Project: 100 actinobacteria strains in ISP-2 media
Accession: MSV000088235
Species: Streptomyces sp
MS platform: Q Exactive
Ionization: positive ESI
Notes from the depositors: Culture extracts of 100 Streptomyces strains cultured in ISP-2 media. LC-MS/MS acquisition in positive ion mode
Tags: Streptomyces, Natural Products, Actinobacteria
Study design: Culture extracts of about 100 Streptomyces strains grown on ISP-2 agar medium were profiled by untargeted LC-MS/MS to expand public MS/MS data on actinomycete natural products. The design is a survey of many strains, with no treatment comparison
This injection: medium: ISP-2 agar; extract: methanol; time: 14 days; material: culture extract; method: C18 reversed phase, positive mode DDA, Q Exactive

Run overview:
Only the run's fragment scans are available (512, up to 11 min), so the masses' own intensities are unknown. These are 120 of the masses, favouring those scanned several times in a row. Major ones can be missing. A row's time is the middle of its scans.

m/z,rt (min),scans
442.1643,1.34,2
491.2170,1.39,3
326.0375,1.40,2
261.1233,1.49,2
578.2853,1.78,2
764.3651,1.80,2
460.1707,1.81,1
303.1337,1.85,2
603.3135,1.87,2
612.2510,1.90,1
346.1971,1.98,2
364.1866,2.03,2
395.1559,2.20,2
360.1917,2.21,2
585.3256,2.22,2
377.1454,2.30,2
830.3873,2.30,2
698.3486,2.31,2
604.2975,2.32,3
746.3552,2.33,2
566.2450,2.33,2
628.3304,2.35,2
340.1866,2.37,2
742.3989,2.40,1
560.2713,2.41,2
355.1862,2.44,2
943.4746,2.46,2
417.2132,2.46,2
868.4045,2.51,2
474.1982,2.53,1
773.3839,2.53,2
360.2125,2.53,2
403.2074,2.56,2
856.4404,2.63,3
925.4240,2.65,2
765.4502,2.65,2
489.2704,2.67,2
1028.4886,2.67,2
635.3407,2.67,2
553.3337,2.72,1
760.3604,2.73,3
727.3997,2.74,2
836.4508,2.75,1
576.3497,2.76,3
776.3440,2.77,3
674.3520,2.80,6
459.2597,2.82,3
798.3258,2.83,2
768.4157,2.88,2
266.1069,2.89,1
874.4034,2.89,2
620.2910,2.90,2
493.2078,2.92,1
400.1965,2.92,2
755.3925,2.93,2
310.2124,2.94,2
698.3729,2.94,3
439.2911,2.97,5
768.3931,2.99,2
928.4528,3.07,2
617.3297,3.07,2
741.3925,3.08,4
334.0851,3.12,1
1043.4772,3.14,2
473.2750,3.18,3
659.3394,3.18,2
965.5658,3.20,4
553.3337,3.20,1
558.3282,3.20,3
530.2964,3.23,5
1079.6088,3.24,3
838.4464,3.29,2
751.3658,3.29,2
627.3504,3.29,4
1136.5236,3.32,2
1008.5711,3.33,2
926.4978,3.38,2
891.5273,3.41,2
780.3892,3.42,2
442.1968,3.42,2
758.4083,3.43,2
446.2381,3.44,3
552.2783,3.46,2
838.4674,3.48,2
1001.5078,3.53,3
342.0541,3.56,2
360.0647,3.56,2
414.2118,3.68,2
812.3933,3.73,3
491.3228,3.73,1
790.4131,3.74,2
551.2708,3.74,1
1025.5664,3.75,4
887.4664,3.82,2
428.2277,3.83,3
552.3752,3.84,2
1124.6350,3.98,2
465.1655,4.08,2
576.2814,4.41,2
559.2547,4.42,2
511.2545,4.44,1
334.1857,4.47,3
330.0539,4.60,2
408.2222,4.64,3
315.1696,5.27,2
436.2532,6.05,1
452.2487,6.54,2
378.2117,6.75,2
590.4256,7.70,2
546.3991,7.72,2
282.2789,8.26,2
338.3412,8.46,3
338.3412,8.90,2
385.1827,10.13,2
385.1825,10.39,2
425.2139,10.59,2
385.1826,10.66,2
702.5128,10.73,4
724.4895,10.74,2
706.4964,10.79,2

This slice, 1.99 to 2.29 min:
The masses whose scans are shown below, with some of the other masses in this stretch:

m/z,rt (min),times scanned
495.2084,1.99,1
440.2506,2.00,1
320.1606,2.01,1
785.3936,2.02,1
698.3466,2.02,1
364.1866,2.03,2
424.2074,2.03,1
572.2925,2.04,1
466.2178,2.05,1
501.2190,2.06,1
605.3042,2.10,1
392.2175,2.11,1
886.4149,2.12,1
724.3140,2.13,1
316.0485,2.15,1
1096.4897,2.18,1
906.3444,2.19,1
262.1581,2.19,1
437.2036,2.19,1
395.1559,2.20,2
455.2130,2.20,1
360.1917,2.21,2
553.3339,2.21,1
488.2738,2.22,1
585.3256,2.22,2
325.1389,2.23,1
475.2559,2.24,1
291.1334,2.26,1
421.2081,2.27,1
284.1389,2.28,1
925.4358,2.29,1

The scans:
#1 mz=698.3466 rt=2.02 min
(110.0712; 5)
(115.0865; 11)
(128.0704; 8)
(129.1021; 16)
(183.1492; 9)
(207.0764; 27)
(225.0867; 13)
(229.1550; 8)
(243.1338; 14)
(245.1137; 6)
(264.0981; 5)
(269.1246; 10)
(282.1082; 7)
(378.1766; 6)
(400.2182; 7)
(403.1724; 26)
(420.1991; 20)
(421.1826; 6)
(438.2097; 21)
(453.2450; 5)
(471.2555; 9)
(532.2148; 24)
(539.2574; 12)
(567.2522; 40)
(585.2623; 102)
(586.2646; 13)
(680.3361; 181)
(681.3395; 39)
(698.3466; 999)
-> Neutral losses: H2O to 680.3361. By mass alone: 115.0865 C5H11N2O+. Ranked ion formulas (unconfirmed): C29H48N9O11+ 0.13; C33H52N3O13+ 0.11. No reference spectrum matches.

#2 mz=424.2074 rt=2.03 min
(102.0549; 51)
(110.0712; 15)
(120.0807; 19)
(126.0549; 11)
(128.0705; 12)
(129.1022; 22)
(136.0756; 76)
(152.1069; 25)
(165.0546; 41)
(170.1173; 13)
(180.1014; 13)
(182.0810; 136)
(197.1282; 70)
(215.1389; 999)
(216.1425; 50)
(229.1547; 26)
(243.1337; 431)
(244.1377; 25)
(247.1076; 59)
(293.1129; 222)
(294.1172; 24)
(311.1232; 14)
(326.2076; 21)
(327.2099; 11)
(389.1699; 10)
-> Tentatively Ile-Tyr-Glu, CCC(C)C(N)C(=O)NC(Cc1ccc(O)cc1)C(=O)NC(CCC(=O)O)C(=O)O or a related isomer (C20H29N3O7, [M+H]+).
Assigned peaks:
- 293.1129 C14H17N2O5+
- 247.1076 C13H15N2O3+
- 243.1337 C11H19N2O4+
- 215.1389 C10H19N2O3+
- 197.1282 C10H17N2O2+
- 182.0810 C9H12NO3+
- 165.0546 C9H9O3+
- 136.0756 C8H10NO+
- 102.0549 C4H8NO2+

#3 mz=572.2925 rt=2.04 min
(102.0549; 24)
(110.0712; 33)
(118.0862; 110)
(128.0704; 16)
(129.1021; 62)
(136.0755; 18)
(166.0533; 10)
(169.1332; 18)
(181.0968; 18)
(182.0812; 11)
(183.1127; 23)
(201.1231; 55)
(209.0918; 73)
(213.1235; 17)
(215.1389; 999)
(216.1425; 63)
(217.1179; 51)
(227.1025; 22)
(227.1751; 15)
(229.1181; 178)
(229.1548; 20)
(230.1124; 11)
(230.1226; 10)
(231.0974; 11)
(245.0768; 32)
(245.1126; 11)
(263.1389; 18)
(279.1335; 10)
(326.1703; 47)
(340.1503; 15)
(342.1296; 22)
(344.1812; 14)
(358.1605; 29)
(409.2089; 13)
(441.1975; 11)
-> Likely formula C25H41N5O10 ([M+H]+, ion C25H42N5O10+).
Assigned peaks:
- 326.1703 C15H24N3O5+
- 229.1181 C10H17N2O4+
- 217.1179 C9H17N2O4+
- 215.1389 C10H19N2O3+
- 209.0918 C10H13N2O3+
- 201.1231 C9H17N2O3+
- 129.1021 C6H13N2O+
- 118.0862 C5H12NO2+

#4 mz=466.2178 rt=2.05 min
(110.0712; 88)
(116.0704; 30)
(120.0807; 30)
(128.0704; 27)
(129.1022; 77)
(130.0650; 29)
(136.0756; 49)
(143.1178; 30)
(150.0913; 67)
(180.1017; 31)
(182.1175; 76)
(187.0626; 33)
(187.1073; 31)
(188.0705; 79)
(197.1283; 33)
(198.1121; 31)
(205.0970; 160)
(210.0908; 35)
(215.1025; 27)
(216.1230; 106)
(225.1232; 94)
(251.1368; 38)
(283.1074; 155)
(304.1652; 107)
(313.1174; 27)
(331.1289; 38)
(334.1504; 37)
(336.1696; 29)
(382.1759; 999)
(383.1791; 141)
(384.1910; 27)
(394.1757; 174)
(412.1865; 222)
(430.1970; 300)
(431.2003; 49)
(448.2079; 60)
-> Likely formula C22H31N3O8 ([M+H]+, ion C22H32N3O8+).
Assigned peaks:
- 448.2079 C22H30N3O7+ loss of H2O
- 430.1970 C22H28N3O6+ loss of 2 H2O
- 412.1865 C22H26N3O5+ loss of 3 H2O
- 394.1757 C22H24N3O4+
- 382.1759 C21H24N3O4+
- 304.1652 C16H22N3O3+
- 225.1232 C11H17N2O3+
- 216.1230 C10H18NO4+
- 205.0970 C11H13N2O2+
- 188.0705 C11H10NO2+
- 182.1175 C10H16NO2+
- 150.0913 C9H12NO+
- 136.0756 C8H10NO+
- 129.1022 C6H13N2O+
- 110.0712 C5H8N3+

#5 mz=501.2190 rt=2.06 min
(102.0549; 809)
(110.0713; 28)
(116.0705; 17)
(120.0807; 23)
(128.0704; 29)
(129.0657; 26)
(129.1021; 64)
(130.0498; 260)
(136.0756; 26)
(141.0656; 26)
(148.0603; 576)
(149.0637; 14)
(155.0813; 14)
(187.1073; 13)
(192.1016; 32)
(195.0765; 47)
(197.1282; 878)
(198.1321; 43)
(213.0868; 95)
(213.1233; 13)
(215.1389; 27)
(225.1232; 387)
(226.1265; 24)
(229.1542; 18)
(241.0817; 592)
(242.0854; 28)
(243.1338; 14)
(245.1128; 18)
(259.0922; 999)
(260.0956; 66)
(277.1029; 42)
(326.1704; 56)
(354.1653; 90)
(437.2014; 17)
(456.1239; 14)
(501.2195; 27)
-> Likely formula C21H32N4O10 ([M+H]+, ion C21H33N4O10+). Class: Polypeptides.
Assigned peaks:
- 501.2195 C21H33N4O10+ (precursor)
- 354.1653 C16H24N3O6+
- 326.1704 C15H24N3O5+
- 277.1029 C10H17N2O7+
- 259.0922 C10H15N2O6+
- 241.0817 C10H13N2O5+
- 225.1232 C11H17N2O3+
- 213.0868 C9H13N2O4+
- 197.1282 C10H17N2O2+
- 195.0765 C9H11N2O3+
- 148.0603 C5H10NO4+
- 130.0498 C5H8NO3+
- 129.1021 C6H13N2O+
- 102.0549 C4H8NO2+
Candidates for C21H32N4O10 [M+H]+, with the chance of each:
- CC(C)CC(NC(=O)C1CCC(=O)N1)C(=O)NC(CCC(=O)O)C(=O)NC(CCC(=O)O)C(=O)O (in silico), p=0.08
- CCC(C)C(NC(=O)C1CCC(=O)N1)C(=O)NC(CCC(=O)O)C(=O)NC(CCC(=O)O)C(=O)O (in silico), p=0.07
- other, p=0.85

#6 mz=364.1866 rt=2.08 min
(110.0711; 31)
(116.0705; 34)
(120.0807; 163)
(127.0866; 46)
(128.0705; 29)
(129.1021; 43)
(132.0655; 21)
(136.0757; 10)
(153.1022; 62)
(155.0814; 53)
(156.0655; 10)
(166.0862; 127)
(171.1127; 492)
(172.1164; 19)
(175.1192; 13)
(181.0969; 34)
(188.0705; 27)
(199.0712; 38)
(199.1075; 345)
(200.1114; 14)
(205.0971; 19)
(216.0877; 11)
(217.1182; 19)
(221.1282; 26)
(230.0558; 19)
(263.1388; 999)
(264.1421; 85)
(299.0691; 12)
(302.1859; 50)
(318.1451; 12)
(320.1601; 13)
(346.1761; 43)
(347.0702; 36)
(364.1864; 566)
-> [M+H]+ of C18H25N3O5; probably Thr-Pro-Phe, CC(O)C(N)C(=O)N1CCCC1C(=O)NC(Cc1ccccc1)C(=O)O or a near isomer. Class: Polypeptides.
Assigned peaks:
- 364.1864 C18H26N3O5+ (precursor)
- 346.1761 C18H24N3O4+ loss of H2O
- 302.1859 C17H24N3O2+ loss of CH2O3
- 263.1388 C14H19N2O3+
- 199.1075 C9H15N2O3+
- 171.1127 C8H15N2O2+
- 166.0862 C9H12NO2+
- 155.0814 C7H11N2O2+
- 153.1022 C8H13N2O+
- 129.1021 C6H13N2O+
- 127.0866 C6H11N2O+
- 120.0807 C8H10N+

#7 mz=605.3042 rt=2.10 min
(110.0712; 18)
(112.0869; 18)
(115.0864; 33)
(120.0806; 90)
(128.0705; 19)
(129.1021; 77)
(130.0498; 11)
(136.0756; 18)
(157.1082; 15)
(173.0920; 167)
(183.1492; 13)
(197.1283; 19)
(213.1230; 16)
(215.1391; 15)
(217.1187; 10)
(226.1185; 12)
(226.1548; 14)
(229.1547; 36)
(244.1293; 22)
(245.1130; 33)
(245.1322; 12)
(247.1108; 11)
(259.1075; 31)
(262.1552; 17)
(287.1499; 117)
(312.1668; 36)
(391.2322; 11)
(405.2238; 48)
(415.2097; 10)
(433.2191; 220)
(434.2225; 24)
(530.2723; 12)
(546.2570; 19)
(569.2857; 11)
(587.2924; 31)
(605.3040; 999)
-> Likely formula C27H40N8O8 ([M+H]+, ion C27H41N8O8+).
Assigned peaks:
- 605.3040 C27H41N8O8+ (precursor)
- 587.2924 C27H39N8O7+ loss of H2O
- 569.2857 C27H37N8O6+ loss of 2 H2O
- 546.2570 C26H36N5O8+ loss of CH5N3
- 530.2723 C25H36N7O6+ loss of C2H5NO2
- 433.2191 C20H29N6O5+
- 262.1552 C14H20N3O2+
- 259.1075 C14H15N2O3+
- 245.1130 C10H17N2O5+
- 229.1547 C11H21N2O3+
- 226.1548 C11H20N3O2+
- 226.1185 C10H16N3O3+
- 215.1391 C10H19N2O3+
- 213.1230 C10H17N2O3+
- 197.1283 C10H17N2O2+
- 183.1492 C10H19N2O+
- 173.0920 C7H13N2O3+
- 157.1082 C6H13N4O+
- 136.0756 C8H10NO+
- 130.0498 C5H8NO3+
- 129.1021 C6H13N2O+
- 128.0705 C6H10NO2+
- 120.0806 C8H10N+
- 115.0864 C5H11N2O+
- 112.0869 C5H10N3+
- 110.0712 C5H8N3+

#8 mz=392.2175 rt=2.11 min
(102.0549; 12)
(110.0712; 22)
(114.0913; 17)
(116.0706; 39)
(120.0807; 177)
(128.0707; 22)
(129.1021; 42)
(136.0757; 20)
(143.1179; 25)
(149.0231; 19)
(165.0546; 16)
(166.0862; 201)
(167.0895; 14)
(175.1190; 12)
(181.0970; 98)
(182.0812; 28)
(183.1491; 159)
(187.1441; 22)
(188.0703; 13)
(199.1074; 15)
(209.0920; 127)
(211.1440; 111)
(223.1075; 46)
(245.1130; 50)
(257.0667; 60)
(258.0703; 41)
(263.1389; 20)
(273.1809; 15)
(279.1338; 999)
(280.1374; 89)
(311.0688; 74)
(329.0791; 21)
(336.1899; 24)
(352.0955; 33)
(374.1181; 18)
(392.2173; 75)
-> Tentatively Ile-Pro-Tyr, CCC(C)C(N)C(=O)N1CCCC1C(=O)NC(Cc1ccc(O)cc1)C(=O)O or a related isomer (C20H29N3O5, [M+H]+). Class: Carboxylic acids and derivatives.
Assigned peaks:
- 392.2173 C20H30N3O5+ (precursor)
- 279.1338 C14H19N2O4+
- 245.1130 C10H17N2O5+
- 223.1075 C11H15N2O3+
- 211.1440 C11H19N2O2+
- 209.0920 C10H13N2O3+
- 183.1491 C10H19N2O+
- 181.0970 C9H13N2O2+
- 166.0862 C9H12NO2+
- 129.1021 C6H13N2O+
- 120.0807 C8H10N+
Candidates for C20H29N3O5 [M+H]+, with the chance of each:
- Ile-Pro-Tyr, CCC(C)C(N)C(=O)N1CCCC1C(=O)NC(Cc1ccc(O)cc1)C(=O)O, p=0.15
- Leu-Pro-Tyr, CC(C)CC(N)C(=O)N1CCCC1C(=O)NC(Cc1ccc(O)cc1)C(=O)O, p=0.11
- other, p=0.74

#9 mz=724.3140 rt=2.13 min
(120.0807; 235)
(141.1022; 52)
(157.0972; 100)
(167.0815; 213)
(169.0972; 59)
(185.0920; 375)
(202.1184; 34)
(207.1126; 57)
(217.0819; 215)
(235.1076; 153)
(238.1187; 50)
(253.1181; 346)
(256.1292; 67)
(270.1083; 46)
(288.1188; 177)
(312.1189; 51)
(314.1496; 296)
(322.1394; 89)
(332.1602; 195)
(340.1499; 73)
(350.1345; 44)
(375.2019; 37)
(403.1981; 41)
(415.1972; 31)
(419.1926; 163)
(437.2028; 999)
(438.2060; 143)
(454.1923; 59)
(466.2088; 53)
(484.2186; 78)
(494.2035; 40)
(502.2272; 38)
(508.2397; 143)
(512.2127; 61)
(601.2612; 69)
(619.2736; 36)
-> Likely formula C31H45N7O13 ([M+H]+, ion C31H46N7O13+). Class: Polypeptides.
Assigned peaks:
- 314.1496 C17H20N3O3+
- 253.1181 C12H17N2O4+
- 238.1187 C11H16N3O3+
- 235.1076 C12H15N2O3+
- 217.0819 C8H13N2O5+
- 207.1126 C11H15N2O2+
- 185.0920 C8H13N2O3+
- 169.0972 C8H13N2O2+
- 167.0815 C8H11N2O2+
- 157.0972 C7H13N2O2+
- 141.1022 C7H13N2O+
- 120.0807 C8H10N+
Candidates for C31H45N7O13 [M+H]+, with the chance of each:
- CC(NC(=O)C(CCC(=O)O)NC(=O)C(N)CO)C(=O)N1CCCC1C(=O)NC(CO)C(=O)NC(Cc1ccccc1)C(=O)NC(CO)C(=O)O (in silico), p=0.16
- CC(NC(=O)C(CO)NC(=O)C(N)CCC(=O)O)C(=O)N1CCCC1C(=O)NC(CO)C(=O)NC(Cc1ccccc1)C(=O)NC(CO)C(=O)O (in silico), p=0.04
- other, p=0.80

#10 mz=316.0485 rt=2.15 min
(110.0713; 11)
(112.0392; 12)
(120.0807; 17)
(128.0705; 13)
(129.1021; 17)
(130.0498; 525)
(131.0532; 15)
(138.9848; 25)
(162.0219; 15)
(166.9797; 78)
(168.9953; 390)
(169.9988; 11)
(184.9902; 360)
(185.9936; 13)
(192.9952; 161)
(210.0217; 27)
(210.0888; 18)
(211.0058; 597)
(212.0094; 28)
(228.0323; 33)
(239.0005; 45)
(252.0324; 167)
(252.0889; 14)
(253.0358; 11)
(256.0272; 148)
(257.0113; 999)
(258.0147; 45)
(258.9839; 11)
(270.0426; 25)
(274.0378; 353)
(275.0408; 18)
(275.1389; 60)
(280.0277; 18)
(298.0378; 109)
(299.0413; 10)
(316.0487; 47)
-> Likely formula C12H13NO7S ([M+H]+, ion C12H14NO7S+). Class: Carboxylic acids and derivatives.
Assigned peaks:
- 316.0487 C12H14NO7S+ (precursor)
- 298.0378 C12H12NO6S+ loss of H2O
- 274.0378 C10H12NO6S+ loss of C2H2O
- 257.0113 C10H9O6S+ loss of C2H5NO
- 256.0272 C10H10NO5S+ loss of C2H4O2
- 252.0324 C11H10NO4S+ loss of CH2O2 + H2O
- 239.0005 C10H7O5S+ loss of C2H7NO2
- 211.0058 C9H7O4S+
- 192.9952 C9H5O3S+
- 184.9902 C7H5O4S+
- 168.9953 C7H5O3S+
- 130.0498 C5H8NO3+

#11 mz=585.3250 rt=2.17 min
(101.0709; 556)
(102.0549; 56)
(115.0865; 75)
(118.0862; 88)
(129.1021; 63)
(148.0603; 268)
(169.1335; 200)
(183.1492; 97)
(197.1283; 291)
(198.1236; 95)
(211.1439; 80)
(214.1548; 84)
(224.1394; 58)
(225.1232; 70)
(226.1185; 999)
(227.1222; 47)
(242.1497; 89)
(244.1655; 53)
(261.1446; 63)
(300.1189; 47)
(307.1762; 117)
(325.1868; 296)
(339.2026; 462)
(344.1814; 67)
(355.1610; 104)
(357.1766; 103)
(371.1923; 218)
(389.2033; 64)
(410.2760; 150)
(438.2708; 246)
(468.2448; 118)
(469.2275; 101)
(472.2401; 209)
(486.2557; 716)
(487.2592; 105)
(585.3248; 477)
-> Tentatively CC(C)CC(NC(=O)C(CCC(N)=O)NC(=O)C1CCCN1C(=O)C(N)C(C)C)C(=O)NC(CCC(=O)O)C(=O)O or a related isomer (C26H44N6O9, [M+H]+). Class: Polypeptides.
Assigned peaks:
- 585.3248 C26H45N6O9+ (precursor)
- 486.2557 C21H36N5O8+ loss of C5H9NO
- 472.2401 C20H34N5O8+
- 469.2275 C21H33N4O8+
- 468.2448 C21H34N5O7+
- 389.2033 C16H29N4O7+
- 371.1923 C16H27N4O6+
- 357.1766 C15H25N4O6+
- 355.1610 C15H23N4O6+
- 344.1814 C15H26N3O6+
- 300.1189 C12H18N3O6+
- 244.1655 C11H22N3O3+
- 242.1497 C11H20N3O3+
- 226.1185 C10H16N3O3+
- 225.1232 C11H17N2O3+
- 224.1394 C11H18N3O2+
- 214.1548 C10H20N3O2+
- 211.1439 C11H19N2O2+
- 198.1236 C9H16N3O2+
- 197.1283 C10H17N2O2+
- 183.1492 C10H19N2O+
- 169.1335 C9H17N2O+
- 148.0603 C5H10NO4+
- 129.1021 C6H13N2O+
- 118.0862 C5H12NO2+
- 115.0865 C5H11N2O+
- 102.0549 C4H8NO2+
- 101.0709 C4H9N2O+
Candidates for C26H44N6O9 [M+H]+, with the chance of each:
- CC(C)CC(NC(=O)C(CCC(N)=O)NC(=O)C1CCCN1C(=O)C(N)C(C)C)C(=O)NC(CCC(=O)O)C(=O)O, p=0.22
- CCC(C)C(NC(=O)C(CCC(N)=O)NC(=O)C1CCCN1C(=O)C(N)C(C)C)C(=O)NC(CCC(=O)O)C(=O)O (in silico), p=0.04
- other, p=0.74

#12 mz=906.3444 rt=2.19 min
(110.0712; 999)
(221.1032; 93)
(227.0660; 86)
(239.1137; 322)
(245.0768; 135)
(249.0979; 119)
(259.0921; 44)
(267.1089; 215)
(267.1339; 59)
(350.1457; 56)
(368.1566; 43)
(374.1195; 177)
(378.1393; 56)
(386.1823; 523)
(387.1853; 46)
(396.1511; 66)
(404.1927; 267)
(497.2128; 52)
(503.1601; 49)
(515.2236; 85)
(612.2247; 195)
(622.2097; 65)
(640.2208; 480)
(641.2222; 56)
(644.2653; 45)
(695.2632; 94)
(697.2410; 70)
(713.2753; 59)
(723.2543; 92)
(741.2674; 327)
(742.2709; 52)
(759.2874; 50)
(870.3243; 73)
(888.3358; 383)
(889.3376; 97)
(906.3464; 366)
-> Likely formula C38H51N9O17 ([M+H]+, ion C38H52N9O17+).
Assigned peaks:
- 906.3464 C38H52N9O17+ (precursor)
- 888.3358 C38H50N9O16+ loss of H2O
- 870.3243 C38H48N9O15+ loss of 2 H2O
- 697.2410 C27H37N8O14+
- 259.0921 C10H15N2O6+
- 245.0768 C9H13N2O6+
- 227.0660 C9H11N2O5+
- 110.0712 C5H8N3+

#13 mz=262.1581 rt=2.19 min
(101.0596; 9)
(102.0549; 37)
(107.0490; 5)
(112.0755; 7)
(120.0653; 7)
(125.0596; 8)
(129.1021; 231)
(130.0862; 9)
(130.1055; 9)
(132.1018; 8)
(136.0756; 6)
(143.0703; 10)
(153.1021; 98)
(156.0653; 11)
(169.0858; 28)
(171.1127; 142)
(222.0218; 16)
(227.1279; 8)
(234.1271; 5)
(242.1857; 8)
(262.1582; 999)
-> By mass alone: 102.0549 C4H8NO2+. Ranked ion formulas (unconfirmed): C11H24N3O2S+ 0.23. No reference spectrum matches.

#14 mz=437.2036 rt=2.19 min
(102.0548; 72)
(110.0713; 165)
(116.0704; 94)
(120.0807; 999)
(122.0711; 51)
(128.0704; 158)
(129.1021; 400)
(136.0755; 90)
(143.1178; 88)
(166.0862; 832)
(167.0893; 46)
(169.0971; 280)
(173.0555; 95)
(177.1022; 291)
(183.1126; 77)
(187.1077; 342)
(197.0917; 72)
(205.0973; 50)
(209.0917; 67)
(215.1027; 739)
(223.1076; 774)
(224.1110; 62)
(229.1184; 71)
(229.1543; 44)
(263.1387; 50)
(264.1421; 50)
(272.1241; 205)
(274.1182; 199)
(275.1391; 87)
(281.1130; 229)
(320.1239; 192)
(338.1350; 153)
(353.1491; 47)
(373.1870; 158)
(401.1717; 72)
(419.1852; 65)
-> Likely formula C20H28N4O7 ([M+H]+, ion C20H29N4O7+). Class: Polypeptides.
Assigned peaks:
- 373.1870 C19H25N4O4+ loss of CH2O2 + H2O
- 338.1350 C15H20N3O6+ loss of C5H9NO
- 320.1239 C15H18N3O5+
- 281.1130 C13H17N2O5+
- 275.1391 C15H19N2O3+
- 274.1182 C14H16N3O3+
- 272.1241 C11H18N3O5+
- 263.1387 C14H19N2O3+
- 229.1543 C11H21N2O3+
- 229.1184 C10H17N2O4+
- 223.1076 C11H15N2O3+
- 215.1027 C9H15N2O4+
- 209.0917 C10H13N2O3+
- 205.0973 C11H13N2O2+
- 197.0917 C9H13N2O3+
- 187.1077 C8H15N2O3+
- 183.1126 C9H15N2O2+
- 177.1022 C10H13N2O+
- 173.0555 C6H9N2O4+
- 169.0971 C8H13N2O2+
- 166.0862 C9H12NO2+
- 143.1178 C7H15N2O+
- 136.0755 C8H10NO+
- 129.1021 C6H13N2O+
- 128.0704 C6H10NO2+
- 122.0711 C6H8N3+
- 120.0807 C8H10N+
- 116.0704 C5H10NO2+
- 110.0713 C5H8N3+
- 102.0548 C4H8NO2+
Candidates for C20H28N4O7 [M+H]+, with the chance of each:
- CC(C)C(N)C(=O)NC(CC(=O)O)C(=O)NCC(=O)NC(Cc1ccccc1)C(=O)O (in silico), p=0.21
- other, p=0.79

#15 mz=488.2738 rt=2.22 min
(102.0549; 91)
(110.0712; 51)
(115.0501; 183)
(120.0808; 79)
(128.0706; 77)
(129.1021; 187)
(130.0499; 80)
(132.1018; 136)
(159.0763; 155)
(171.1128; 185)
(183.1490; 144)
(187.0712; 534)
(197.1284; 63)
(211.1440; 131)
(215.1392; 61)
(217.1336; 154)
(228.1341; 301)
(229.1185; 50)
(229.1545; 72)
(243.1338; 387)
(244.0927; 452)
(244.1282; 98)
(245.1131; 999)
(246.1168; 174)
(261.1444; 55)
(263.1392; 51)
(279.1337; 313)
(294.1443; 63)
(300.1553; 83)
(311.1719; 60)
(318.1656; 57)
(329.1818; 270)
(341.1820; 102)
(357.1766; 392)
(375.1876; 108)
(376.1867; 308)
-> By mass alone: 159.0763 C6H11N2O3+, 130.0499 C5H8NO3+, 120.0808 C8H10N+, 115.0501 C4H7N2O2+, 110.0712 C5H8N3+, 102.0549 C4H8NO2+. Formula: undetermined. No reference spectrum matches.

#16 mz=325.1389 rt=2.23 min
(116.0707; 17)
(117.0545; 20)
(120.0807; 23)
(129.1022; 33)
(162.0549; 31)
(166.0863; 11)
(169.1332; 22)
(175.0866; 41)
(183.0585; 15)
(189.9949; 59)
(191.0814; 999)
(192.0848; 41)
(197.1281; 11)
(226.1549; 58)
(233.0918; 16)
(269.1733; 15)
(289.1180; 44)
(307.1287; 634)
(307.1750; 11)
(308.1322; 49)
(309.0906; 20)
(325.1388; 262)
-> Tentatively Quinoxalinedione + 2Methyl +, Cc1cc2[nH]c(=O)c(=O)n(CC(O)C(O)C(O)CO)c2cc1C (C15H20N2O6, [M+H]+). Class: Diazanaphthalenes.
Assigned peaks:
- 325.1388 C15H21N2O6+ (precursor)
- 307.1287 C15H19N2O5+ loss of H2O
- 289.1180 C15H17N2O4+ loss of 2 H2O
- 191.0814 C10H11N2O2+
- 175.0866 C10H11N2O+
Candidates for C15H20N2O6 [M+H]+, with the chance of each:
- Quinoxalinedione + 2Methyl +, Cc1cc2[nH]c(=O)c(=O)n(CC(O)C(O)C(O)CO)c2cc1C, p=0.57
- CC1NC(=O)c2ccccc2N(CC(O)C(O)C(O)CO)C1=O, p=0.04
- Cc1cc2[nH]c(=O)c(=O)[nH]c2c(CC(O)C(O)C(O)CO)c1C, p=0.04
- other, p=0.35

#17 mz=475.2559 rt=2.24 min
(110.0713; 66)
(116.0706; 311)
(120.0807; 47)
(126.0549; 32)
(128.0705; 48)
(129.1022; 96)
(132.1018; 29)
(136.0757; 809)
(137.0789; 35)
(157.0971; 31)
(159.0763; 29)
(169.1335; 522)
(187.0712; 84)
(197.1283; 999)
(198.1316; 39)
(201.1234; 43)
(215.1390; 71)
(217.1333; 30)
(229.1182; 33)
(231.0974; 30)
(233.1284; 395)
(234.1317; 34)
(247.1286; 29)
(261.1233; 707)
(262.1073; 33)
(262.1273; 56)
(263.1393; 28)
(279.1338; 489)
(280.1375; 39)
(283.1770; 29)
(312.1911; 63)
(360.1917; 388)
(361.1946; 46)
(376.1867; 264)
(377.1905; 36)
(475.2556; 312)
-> Likely formula C24H34N4O6 ([M+H]+, ion C24H35N4O6+). Class: Polypeptides. This scan alone may not settle the call.
Assigned peaks:
- 475.2556 C24H35N4O6+ (precursor)
- 376.1867 C19H26N3O5+ loss of C5H9NO
- 360.1917 C19H26N3O4+
- 312.1911 C15H26N3O4+
- 279.1338 C14H19N2O4+
- 261.1233 C14H17N2O3+
- 233.1284 C13H17N2O2+
- 215.1390 C10H19N2O3+
- 201.1234 C9H17N2O3+
- 197.1283 C10H17N2O2+
- 187.0712 C7H11N2O4+
- 169.1335 C9H17N2O+
- 136.0757 C8H10NO+
- 129.1022 C6H13N2O+
- 128.0705 C6H10NO2+
- 120.0807 C8H10N+
- 116.0706 C5H10NO2+
- 110.0713 C5H8N3+
Candidates for C24H34N4O6 [M+H]+, with the chance of each:
- CC(C)C(N)C(=O)N1CCCC1C(=O)NC(Cc1ccc(O)cc1)C(=O)N1CCCC1C(=O)O (in silico), p=0.18
- other, p=0.82

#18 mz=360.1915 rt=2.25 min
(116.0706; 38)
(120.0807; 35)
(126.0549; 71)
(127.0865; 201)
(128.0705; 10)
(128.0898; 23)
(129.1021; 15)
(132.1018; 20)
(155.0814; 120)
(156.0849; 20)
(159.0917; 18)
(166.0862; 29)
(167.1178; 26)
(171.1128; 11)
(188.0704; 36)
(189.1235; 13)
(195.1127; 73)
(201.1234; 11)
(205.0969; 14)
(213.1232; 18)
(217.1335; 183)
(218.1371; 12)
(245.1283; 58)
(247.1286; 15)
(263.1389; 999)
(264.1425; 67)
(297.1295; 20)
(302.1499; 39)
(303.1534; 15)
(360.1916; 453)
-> Tentatively Pro-Pro-Phe, O=C(O)C(Cc1ccccc1)NC(=O)C1CCCN1C(=O)C1CCCN1 or a related isomer (C19H25N3O4, [M+H]+). Class: Polypeptides.
Assigned peaks:
- 360.1916 C19H26N3O4+ (precursor)
- 263.1389 C14H19N2O3+ loss of C5H7NO
- 245.1283 C14H17N2O2+
- 217.1335 C13H17N2O+
- 195.1127 C10H15N2O2+
- 155.0814 C7H11N2O2+
- 127.0865 C6H11N2O+
- 126.0549 C6H8NO2+

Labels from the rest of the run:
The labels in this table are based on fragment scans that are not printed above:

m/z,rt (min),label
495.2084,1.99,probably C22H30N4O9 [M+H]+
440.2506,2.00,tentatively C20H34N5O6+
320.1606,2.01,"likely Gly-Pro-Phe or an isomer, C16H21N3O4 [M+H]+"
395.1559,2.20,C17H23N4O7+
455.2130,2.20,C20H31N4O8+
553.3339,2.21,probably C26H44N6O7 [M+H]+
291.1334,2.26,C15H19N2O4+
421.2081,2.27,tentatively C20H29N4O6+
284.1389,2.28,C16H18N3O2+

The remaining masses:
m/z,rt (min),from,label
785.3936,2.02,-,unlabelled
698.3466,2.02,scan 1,unlabelled
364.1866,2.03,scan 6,"likely Thr-Pro-Phe or an isomer, C18H25N3O5 [M+H]+"
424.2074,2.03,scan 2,"tentatively Ile-Tyr-Glu or an isomer, C20H29N3O7 [M+H]+"
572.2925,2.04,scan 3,probably C25H41N5O10 [M+H]+
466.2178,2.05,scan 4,probably C22H31N3O8 [M+H]+
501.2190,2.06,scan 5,probably C21H32N4O10 [M+H]+
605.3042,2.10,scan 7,probably C27H40N8O8 [M+H]+
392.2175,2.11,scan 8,"tentatively Ile-Pro-Tyr or an isomer, C20H29N3O5 [M+H]+"
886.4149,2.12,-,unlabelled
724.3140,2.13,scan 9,probably C31H45N7O13 [M+H]+
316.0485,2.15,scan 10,probably C12H13NO7S [M+H]+
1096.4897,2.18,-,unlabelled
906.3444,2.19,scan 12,probably C38H51N9O17 [M+H]+
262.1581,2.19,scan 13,unlabelled
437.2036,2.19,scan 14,probably C20H28N4O7 [M+H]+
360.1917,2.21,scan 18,"tentatively Pro-Pro-Phe or an isomer, C19H25N3O4 [M+H]+"
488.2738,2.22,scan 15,unlabelled
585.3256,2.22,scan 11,"tentatively CC(C)CC(NC(=O)C(CCC(N)=O)NC(=O)C1CCCN1C(=O)C(N)C(C)C)C(=O)NC(CCC(=O)O)C(=O)O or an isomer, C26H44N6O9 [M+H]+"
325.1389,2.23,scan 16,"tentatively Quinoxalinedione + 2Methyl +, C15H20N2O6 [M+H]+"
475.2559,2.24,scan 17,probably C24H34N4O6 [M+H]+
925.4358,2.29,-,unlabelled